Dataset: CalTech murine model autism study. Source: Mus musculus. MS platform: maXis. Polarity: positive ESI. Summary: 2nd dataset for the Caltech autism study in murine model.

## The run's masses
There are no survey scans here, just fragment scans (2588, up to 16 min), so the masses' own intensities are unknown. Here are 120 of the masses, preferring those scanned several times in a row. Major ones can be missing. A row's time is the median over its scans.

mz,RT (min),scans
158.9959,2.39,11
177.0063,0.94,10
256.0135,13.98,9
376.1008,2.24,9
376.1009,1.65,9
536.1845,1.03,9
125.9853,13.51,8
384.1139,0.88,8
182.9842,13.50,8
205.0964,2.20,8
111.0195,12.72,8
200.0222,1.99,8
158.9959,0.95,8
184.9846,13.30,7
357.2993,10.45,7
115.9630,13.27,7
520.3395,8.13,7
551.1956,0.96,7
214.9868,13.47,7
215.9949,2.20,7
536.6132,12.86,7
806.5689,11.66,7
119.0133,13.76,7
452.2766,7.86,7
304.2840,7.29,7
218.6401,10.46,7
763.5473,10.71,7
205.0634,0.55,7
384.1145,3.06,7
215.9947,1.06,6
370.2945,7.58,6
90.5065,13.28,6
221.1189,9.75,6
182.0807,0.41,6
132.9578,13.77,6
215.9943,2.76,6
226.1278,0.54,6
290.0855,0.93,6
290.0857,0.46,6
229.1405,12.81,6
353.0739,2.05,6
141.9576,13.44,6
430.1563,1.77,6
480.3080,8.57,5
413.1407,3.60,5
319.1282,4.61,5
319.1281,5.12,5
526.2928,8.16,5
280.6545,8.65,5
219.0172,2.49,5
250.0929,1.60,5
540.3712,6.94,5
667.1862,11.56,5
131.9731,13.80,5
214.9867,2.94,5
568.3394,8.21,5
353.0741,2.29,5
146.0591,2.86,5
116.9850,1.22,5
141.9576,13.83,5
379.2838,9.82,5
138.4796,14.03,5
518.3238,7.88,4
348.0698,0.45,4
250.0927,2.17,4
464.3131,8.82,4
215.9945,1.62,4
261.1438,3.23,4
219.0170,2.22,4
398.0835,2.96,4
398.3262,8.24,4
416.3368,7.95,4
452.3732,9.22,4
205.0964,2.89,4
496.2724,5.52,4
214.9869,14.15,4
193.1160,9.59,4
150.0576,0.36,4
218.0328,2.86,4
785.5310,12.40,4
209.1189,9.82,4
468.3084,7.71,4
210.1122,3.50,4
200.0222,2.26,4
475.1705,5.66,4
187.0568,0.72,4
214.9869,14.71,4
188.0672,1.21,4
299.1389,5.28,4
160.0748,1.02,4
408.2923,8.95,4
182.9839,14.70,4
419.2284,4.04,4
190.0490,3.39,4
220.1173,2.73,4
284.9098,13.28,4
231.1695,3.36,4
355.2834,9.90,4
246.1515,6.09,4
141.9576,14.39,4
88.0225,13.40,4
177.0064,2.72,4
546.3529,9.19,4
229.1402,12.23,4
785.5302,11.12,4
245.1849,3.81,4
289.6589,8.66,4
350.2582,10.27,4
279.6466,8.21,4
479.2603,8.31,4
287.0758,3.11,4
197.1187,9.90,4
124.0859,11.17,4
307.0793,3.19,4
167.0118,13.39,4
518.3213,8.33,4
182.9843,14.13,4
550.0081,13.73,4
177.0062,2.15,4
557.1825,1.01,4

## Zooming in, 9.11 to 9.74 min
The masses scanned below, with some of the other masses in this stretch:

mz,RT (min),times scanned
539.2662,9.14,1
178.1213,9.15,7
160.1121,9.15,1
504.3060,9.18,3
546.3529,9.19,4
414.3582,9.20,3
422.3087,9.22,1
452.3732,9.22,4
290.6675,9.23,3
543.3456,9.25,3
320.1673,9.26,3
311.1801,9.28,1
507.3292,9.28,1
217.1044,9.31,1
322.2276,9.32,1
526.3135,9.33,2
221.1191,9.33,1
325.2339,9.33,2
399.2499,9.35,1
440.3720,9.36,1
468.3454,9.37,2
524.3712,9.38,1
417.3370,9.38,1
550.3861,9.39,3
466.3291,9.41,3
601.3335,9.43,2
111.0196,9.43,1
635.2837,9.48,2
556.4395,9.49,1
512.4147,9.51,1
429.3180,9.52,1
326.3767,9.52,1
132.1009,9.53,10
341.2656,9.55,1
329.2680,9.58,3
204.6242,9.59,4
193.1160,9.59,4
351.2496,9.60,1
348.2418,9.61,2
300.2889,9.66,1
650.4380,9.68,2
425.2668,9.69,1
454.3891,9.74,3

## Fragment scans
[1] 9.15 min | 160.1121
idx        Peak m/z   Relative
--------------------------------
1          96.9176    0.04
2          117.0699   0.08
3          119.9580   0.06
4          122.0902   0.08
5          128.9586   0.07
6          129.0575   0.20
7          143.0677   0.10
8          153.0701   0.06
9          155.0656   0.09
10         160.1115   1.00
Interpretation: Best ion formula, uncertain: C11H14N+. Another ion of the same compound would help confirm this.

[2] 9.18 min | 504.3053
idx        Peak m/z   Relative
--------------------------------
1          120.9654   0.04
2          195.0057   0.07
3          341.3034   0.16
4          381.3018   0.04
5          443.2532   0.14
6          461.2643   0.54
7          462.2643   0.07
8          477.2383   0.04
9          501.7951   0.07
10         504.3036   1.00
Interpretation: Composition C23H48NNaO7P+; not identified further. This scan alone may not settle the call.

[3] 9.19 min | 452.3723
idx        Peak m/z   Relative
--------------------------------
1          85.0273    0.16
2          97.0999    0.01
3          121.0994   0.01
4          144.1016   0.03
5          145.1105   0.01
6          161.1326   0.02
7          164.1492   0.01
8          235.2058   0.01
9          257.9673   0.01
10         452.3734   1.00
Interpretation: Composition C27H50NO4+; not identified further. (p = 0.99).
Peak formulas, by exact mass:
- 85.0273 C4H5O2+
- 97.0999 C7H13+
- 144.1016 C7H14NO2+
- 452.3734 C27H50NO4+ precursor

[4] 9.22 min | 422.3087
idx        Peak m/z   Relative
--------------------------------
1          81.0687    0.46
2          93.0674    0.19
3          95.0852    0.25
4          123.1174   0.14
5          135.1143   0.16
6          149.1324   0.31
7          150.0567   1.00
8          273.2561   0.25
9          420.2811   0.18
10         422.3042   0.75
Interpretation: Best ion formula, uncertain: C25H44NO2S+. (p = 0.54).
Peak formulas, by exact mass:
- 81.0687 C6H9+
- 95.0852 C7H11+
- 149.1324 C11H17+
- 150.0567 C5H12NO2S+
- 273.2561 C20H33+
- 422.3042 C25H44NO2S+ precursor
Chance of each structure for C25H43NO2S [M+H]+:
- CSCCC(NCC=C(C)CCC=C(C)CCC=C(C)CCC=C(C)C)C(=O)O (in silico) (0.12)
- something else (0.88)

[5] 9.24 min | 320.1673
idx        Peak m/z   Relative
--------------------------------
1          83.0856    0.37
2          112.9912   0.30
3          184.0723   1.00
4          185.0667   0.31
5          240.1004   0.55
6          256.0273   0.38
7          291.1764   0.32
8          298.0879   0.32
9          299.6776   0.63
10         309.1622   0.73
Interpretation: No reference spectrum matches. Formula: undetermined. Small ions: 83.0856 C6H11+.

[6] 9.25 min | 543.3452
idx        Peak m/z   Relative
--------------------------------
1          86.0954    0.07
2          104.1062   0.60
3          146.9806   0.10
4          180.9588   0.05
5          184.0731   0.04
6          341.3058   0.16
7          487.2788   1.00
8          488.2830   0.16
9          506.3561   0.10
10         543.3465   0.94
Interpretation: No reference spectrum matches. Formula: undetermined. Small ions: 104.1062 C5H14NO+, 86.0954 C5H12N+.

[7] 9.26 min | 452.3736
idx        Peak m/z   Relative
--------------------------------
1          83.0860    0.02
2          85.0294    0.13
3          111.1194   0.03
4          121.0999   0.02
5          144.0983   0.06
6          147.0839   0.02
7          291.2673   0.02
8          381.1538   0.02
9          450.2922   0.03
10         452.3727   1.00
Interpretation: Composition C27H50NO4+; not identified further. This scan alone may not settle the call.

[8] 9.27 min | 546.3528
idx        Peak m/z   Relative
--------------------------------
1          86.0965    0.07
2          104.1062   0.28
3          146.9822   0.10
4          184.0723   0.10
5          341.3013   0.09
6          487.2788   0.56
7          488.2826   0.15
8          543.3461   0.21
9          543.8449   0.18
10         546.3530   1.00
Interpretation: Composition C26H54NNaO7P+; not identified further.

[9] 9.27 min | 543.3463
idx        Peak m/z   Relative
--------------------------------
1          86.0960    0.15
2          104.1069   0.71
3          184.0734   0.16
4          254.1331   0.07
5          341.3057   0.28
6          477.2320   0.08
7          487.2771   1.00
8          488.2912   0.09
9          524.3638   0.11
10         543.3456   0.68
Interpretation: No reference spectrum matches. Formula: undetermined. Small ions: 104.1069 C5H14NO+, 86.0960 C5H12N+.

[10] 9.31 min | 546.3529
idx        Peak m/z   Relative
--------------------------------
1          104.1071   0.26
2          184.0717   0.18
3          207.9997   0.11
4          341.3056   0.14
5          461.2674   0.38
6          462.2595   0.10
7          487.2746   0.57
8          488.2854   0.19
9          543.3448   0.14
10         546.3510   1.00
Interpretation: Probably LPC 18:0, C26H54NO7P, as [M+Na]+. (p = 0.83).
Peak formulas, by exact mass:
- 104.1071 C5H14NO+
- 341.3056 C24H39N+•
- 487.2746 C23H45NaO7P+
- 546.3510 C26H54NNaO7P+ precursor

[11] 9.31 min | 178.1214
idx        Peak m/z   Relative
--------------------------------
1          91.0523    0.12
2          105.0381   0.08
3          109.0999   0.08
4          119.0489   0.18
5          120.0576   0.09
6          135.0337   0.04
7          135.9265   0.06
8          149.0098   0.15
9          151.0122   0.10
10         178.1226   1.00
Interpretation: Composition C11H16NO+; not identified further. This scan alone may not settle the call.

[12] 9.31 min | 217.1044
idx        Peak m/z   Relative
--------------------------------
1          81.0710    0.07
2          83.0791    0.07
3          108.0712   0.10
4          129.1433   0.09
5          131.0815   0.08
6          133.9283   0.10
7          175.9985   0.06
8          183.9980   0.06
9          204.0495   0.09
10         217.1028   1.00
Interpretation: Reads as inorganic or metal-containing ion. This scan alone may not settle the call. (p = 0.78)

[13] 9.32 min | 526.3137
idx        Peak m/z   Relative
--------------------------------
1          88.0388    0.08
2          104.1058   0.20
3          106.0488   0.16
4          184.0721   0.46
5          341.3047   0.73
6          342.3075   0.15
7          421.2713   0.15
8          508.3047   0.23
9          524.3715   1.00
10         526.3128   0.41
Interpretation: Composition C24H49NO9P+; not identified further. This scan alone may not settle the call.

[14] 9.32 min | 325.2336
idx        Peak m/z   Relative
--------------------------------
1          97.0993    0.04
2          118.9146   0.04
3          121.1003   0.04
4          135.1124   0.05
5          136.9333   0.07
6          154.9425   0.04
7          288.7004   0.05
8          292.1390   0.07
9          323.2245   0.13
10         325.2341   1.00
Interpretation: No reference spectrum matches. Formula: undetermined. Small ions: 135.1124 C5H15N2O2+, 121.1003 C9H13+.

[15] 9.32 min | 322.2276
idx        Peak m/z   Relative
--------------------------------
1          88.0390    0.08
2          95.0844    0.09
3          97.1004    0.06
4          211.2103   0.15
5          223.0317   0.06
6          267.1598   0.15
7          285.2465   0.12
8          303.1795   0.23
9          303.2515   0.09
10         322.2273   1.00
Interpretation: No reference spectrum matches. Formula: undetermined. Small ions: 97.1004 C7H13+, 95.0844 C7H11+, 88.0390 C3H6NO2+.

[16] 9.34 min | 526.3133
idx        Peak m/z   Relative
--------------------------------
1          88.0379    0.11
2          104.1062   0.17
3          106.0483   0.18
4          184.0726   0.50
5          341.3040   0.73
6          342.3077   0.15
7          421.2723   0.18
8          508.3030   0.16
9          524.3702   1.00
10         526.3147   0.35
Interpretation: Composition C24H49NO9P+; not identified further. This scan alone may not settle the call. (p = 0.98).
Peak formulas, by exact mass:
- 88.0379 C3H6NO2+
- 104.1062 C5H14NO+
- 106.0483 C3H8NO3+
- 184.0726 C5H15NO4P+
- 341.3040 C21H41O3+
- 526.3147 C24H49NO9P+ precursor

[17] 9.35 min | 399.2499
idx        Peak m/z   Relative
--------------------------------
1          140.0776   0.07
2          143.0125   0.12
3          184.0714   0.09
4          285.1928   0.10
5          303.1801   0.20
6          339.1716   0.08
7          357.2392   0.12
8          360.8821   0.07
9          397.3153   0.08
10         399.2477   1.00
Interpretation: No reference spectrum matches. Formula: undetermined. Losses from the precursor: C2H2O to 357.2392.

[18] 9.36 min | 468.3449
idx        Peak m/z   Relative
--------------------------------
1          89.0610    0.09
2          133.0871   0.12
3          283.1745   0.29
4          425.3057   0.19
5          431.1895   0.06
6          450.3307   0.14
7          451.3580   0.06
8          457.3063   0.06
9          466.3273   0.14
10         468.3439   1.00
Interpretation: Best ion formula, uncertain: C23H51NO6P+. This scan alone may not settle the call.

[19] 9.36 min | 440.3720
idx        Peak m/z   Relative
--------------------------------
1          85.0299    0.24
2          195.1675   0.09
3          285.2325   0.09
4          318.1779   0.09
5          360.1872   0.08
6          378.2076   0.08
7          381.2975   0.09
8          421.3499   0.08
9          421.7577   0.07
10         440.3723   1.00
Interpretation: Best ion formula, uncertain: C26H50NO4+. This scan alone may not settle the call.

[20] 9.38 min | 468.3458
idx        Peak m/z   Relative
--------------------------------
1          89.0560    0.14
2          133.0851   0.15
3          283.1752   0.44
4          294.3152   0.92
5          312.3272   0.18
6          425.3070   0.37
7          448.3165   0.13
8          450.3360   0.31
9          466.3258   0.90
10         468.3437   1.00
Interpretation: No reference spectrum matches. Formula: undetermined. Small ions: 133.0851 C6H13O3+.

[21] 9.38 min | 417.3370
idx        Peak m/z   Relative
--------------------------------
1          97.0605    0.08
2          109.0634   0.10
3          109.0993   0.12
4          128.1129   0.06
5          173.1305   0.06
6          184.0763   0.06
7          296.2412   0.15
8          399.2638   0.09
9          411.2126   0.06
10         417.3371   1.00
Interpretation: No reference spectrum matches. Formula: undetermined.

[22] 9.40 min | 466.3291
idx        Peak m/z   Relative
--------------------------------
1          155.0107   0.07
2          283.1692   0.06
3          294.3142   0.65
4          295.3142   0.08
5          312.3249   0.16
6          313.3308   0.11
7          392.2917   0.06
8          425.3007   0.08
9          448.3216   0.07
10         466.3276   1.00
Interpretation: Tentatively the lipid LPE O-18:1 (C23H48NO6P, [M+H]+). This scan alone may not settle the call. (p = 0.69).
Peak formulas, by exact mass:
- 294.3142 C20H40N+
- 312.3249 C20H42NO+
- 392.2917 C20H43NO4P+
- 425.3007 C21H46O6P+
- 466.3276 C23H49NO6P+ precursor

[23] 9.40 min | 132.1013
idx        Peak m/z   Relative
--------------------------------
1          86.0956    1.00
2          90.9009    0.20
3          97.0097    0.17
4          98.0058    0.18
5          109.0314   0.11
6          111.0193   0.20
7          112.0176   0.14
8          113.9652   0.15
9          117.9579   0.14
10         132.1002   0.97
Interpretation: Composition C6H14NO2+; not identified further. This scan alone may not settle the call.

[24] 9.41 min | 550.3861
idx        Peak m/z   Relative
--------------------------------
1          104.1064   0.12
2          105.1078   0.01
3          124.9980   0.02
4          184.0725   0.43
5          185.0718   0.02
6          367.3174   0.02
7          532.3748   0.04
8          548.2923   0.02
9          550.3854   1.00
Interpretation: Lipid: LPC 20:1 (C28H56NO7P, [M+H]+). Double-bond position and branching are not determined.
Peak formulas, by exact mass:
- 104.1064 C5H14NO+
- 184.0725 C5H15NO4P+
- 367.3174 C23H43O3+
- 532.3748 C28H55NO6P+
- 550.3854 C28H57NO7P+ precursor

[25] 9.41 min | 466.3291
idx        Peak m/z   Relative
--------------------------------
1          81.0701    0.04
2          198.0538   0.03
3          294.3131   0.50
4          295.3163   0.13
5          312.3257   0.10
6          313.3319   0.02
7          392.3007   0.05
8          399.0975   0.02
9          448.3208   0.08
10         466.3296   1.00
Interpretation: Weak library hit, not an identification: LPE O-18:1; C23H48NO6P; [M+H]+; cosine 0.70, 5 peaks. Formula candidates: C23H49NO6P+ 0.48.

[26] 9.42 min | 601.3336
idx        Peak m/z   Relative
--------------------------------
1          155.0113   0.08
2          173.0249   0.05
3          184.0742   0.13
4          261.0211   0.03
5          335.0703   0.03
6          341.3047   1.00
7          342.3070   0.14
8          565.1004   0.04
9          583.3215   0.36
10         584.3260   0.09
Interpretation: Best ion formula, uncertain: C27H54O12P+. This scan alone may not settle the call.

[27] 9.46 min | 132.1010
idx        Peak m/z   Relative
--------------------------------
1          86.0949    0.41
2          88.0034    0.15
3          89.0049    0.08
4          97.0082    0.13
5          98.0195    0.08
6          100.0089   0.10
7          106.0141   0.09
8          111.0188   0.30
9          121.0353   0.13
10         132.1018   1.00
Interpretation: Tentatively Leucine, CC(C)CC(N)C(=O)O or a related isomer (C6H13NO2, [M+H]+).

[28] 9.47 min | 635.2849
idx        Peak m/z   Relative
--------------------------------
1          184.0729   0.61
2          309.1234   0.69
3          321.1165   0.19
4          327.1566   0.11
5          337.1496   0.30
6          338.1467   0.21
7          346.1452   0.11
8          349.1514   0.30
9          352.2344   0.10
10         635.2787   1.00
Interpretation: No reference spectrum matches. Formula: undetermined.

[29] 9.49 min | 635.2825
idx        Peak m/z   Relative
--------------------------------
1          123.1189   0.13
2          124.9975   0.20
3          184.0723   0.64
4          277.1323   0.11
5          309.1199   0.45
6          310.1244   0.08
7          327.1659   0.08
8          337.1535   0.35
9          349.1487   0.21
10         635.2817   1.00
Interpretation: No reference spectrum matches. Formula: undetermined.

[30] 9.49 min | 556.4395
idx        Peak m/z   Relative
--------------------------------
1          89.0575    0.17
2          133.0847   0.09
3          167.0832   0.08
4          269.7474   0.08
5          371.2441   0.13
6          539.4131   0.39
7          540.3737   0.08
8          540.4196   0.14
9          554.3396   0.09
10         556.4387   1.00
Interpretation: Best ion formula, uncertain: C28H62NO9+. This scan alone may not settle the call.

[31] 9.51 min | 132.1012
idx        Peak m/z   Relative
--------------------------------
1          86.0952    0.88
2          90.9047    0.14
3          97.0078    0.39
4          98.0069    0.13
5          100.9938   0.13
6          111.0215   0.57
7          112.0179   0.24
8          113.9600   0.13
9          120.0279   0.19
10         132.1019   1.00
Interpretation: Tentatively Leucine, CC(C)CC(N)C(=O)O or a related isomer (C6H13NO2, [M+H]+).

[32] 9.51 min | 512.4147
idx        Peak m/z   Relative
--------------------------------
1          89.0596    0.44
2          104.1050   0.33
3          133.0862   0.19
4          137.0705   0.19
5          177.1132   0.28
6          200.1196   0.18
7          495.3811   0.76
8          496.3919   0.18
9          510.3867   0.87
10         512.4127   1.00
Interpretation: Best ion formula, uncertain: C26H58NO8+. Much of the strong signal is not assigned to this ion.

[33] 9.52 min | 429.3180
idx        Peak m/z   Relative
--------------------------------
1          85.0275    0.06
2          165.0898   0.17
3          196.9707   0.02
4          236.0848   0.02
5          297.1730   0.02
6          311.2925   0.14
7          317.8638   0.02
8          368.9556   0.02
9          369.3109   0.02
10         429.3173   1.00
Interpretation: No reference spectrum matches. Formula: undetermined. Small ions: 85.0275 C4H5O2+.

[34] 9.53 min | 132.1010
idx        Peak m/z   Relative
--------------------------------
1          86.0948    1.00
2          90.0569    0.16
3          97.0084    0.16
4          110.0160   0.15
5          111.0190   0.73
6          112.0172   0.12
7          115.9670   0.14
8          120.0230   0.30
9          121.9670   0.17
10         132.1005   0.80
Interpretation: Composition C6H14NO2+; not identified further. This scan alone may not settle the call.

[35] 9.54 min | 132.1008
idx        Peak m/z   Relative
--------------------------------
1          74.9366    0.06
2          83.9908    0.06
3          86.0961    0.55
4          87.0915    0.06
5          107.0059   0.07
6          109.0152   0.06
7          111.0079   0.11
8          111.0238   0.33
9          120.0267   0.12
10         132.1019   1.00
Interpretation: C6H14NO2+; most likely C6H13NO2 as [M+H]+. No structure assigned.

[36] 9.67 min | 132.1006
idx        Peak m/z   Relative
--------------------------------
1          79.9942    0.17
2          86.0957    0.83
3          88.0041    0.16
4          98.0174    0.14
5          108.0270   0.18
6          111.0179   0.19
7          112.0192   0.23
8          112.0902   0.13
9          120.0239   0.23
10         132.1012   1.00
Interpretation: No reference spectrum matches. Formula: undetermined. Losses from the precursor: CH2O2 to 86.0957. Small ions: 86.0957 C5H12N+.

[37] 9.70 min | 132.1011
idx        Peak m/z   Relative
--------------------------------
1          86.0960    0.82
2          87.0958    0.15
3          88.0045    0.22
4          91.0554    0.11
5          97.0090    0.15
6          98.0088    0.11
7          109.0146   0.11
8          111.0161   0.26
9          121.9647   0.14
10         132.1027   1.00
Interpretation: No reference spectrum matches. Formula: undetermined. Losses from the precursor: CH2O2 to 86.0960. Small ions: 86.0960 C5H12N+.

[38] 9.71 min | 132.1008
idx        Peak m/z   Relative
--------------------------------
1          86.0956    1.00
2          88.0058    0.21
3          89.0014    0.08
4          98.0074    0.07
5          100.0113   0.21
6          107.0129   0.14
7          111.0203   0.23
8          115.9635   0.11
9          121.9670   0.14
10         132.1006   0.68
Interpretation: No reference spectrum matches. Formula: undetermined. Losses from the precursor: CH2O2 to 86.0956. Small ions: 86.0956 C5H12N+.

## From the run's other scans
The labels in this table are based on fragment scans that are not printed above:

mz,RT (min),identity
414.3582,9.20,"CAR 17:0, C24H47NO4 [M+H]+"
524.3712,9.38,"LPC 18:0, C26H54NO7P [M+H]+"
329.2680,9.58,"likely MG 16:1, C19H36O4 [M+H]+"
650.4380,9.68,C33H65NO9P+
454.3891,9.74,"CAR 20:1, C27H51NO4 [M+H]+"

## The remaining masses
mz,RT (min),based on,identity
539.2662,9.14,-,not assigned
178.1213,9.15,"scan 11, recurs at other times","probably C11H16NO+ (perhaps background, or a peak's tail)"
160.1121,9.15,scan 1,tentatively C11H14N+
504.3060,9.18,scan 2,probably C23H48NNaO7P+
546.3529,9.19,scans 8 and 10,"likely LPC 18:0, C26H54NO7P [M+Na]+"
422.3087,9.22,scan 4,tentatively C25H44NO2S+
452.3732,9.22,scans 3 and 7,C27H50NO4+
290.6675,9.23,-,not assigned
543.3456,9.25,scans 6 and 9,not assigned
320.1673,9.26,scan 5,not assigned
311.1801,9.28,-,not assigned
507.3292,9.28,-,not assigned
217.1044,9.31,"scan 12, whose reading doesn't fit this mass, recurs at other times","not assigned (perhaps background, or a peak's tail)"
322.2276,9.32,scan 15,not assigned
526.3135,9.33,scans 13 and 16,probably C24H49NO9P+
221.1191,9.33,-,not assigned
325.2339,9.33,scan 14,not assigned
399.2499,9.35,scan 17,not assigned
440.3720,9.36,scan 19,tentatively C26H50NO4+
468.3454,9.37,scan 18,tentatively C23H51NO6P+
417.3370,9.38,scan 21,not assigned
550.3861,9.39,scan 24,"LPC 20:1, C28H56NO7P [M+H]+"
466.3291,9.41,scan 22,"tentatively LPE O-18:1, C23H48NO6P [M+H]+"
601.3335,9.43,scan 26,tentatively C27H54O12P+
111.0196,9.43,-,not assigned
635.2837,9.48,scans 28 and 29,not assigned
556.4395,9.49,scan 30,tentatively C28H62NO9+
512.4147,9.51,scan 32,tentatively C26H58NO8+ (the spectrum may be mixed)
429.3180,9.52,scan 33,not assigned
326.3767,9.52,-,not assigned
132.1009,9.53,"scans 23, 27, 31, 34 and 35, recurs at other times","tentatively Leucine or an isomer, C6H13NO2 [M+H]+ (perhaps background, or a peak's tail)"
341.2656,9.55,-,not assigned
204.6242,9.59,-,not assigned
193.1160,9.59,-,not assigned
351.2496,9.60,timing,probably [M+Na]+ of the molecule that gives 329.2680 (likely MG 16:1)
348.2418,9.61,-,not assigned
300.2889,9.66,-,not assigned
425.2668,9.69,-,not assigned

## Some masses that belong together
- At 9.58 min, 2 masses probably come from one molecule, likely MG 16:1 (C19H36O4): 329.2680 [M+H]+ and 351.2496 [M+Na]+.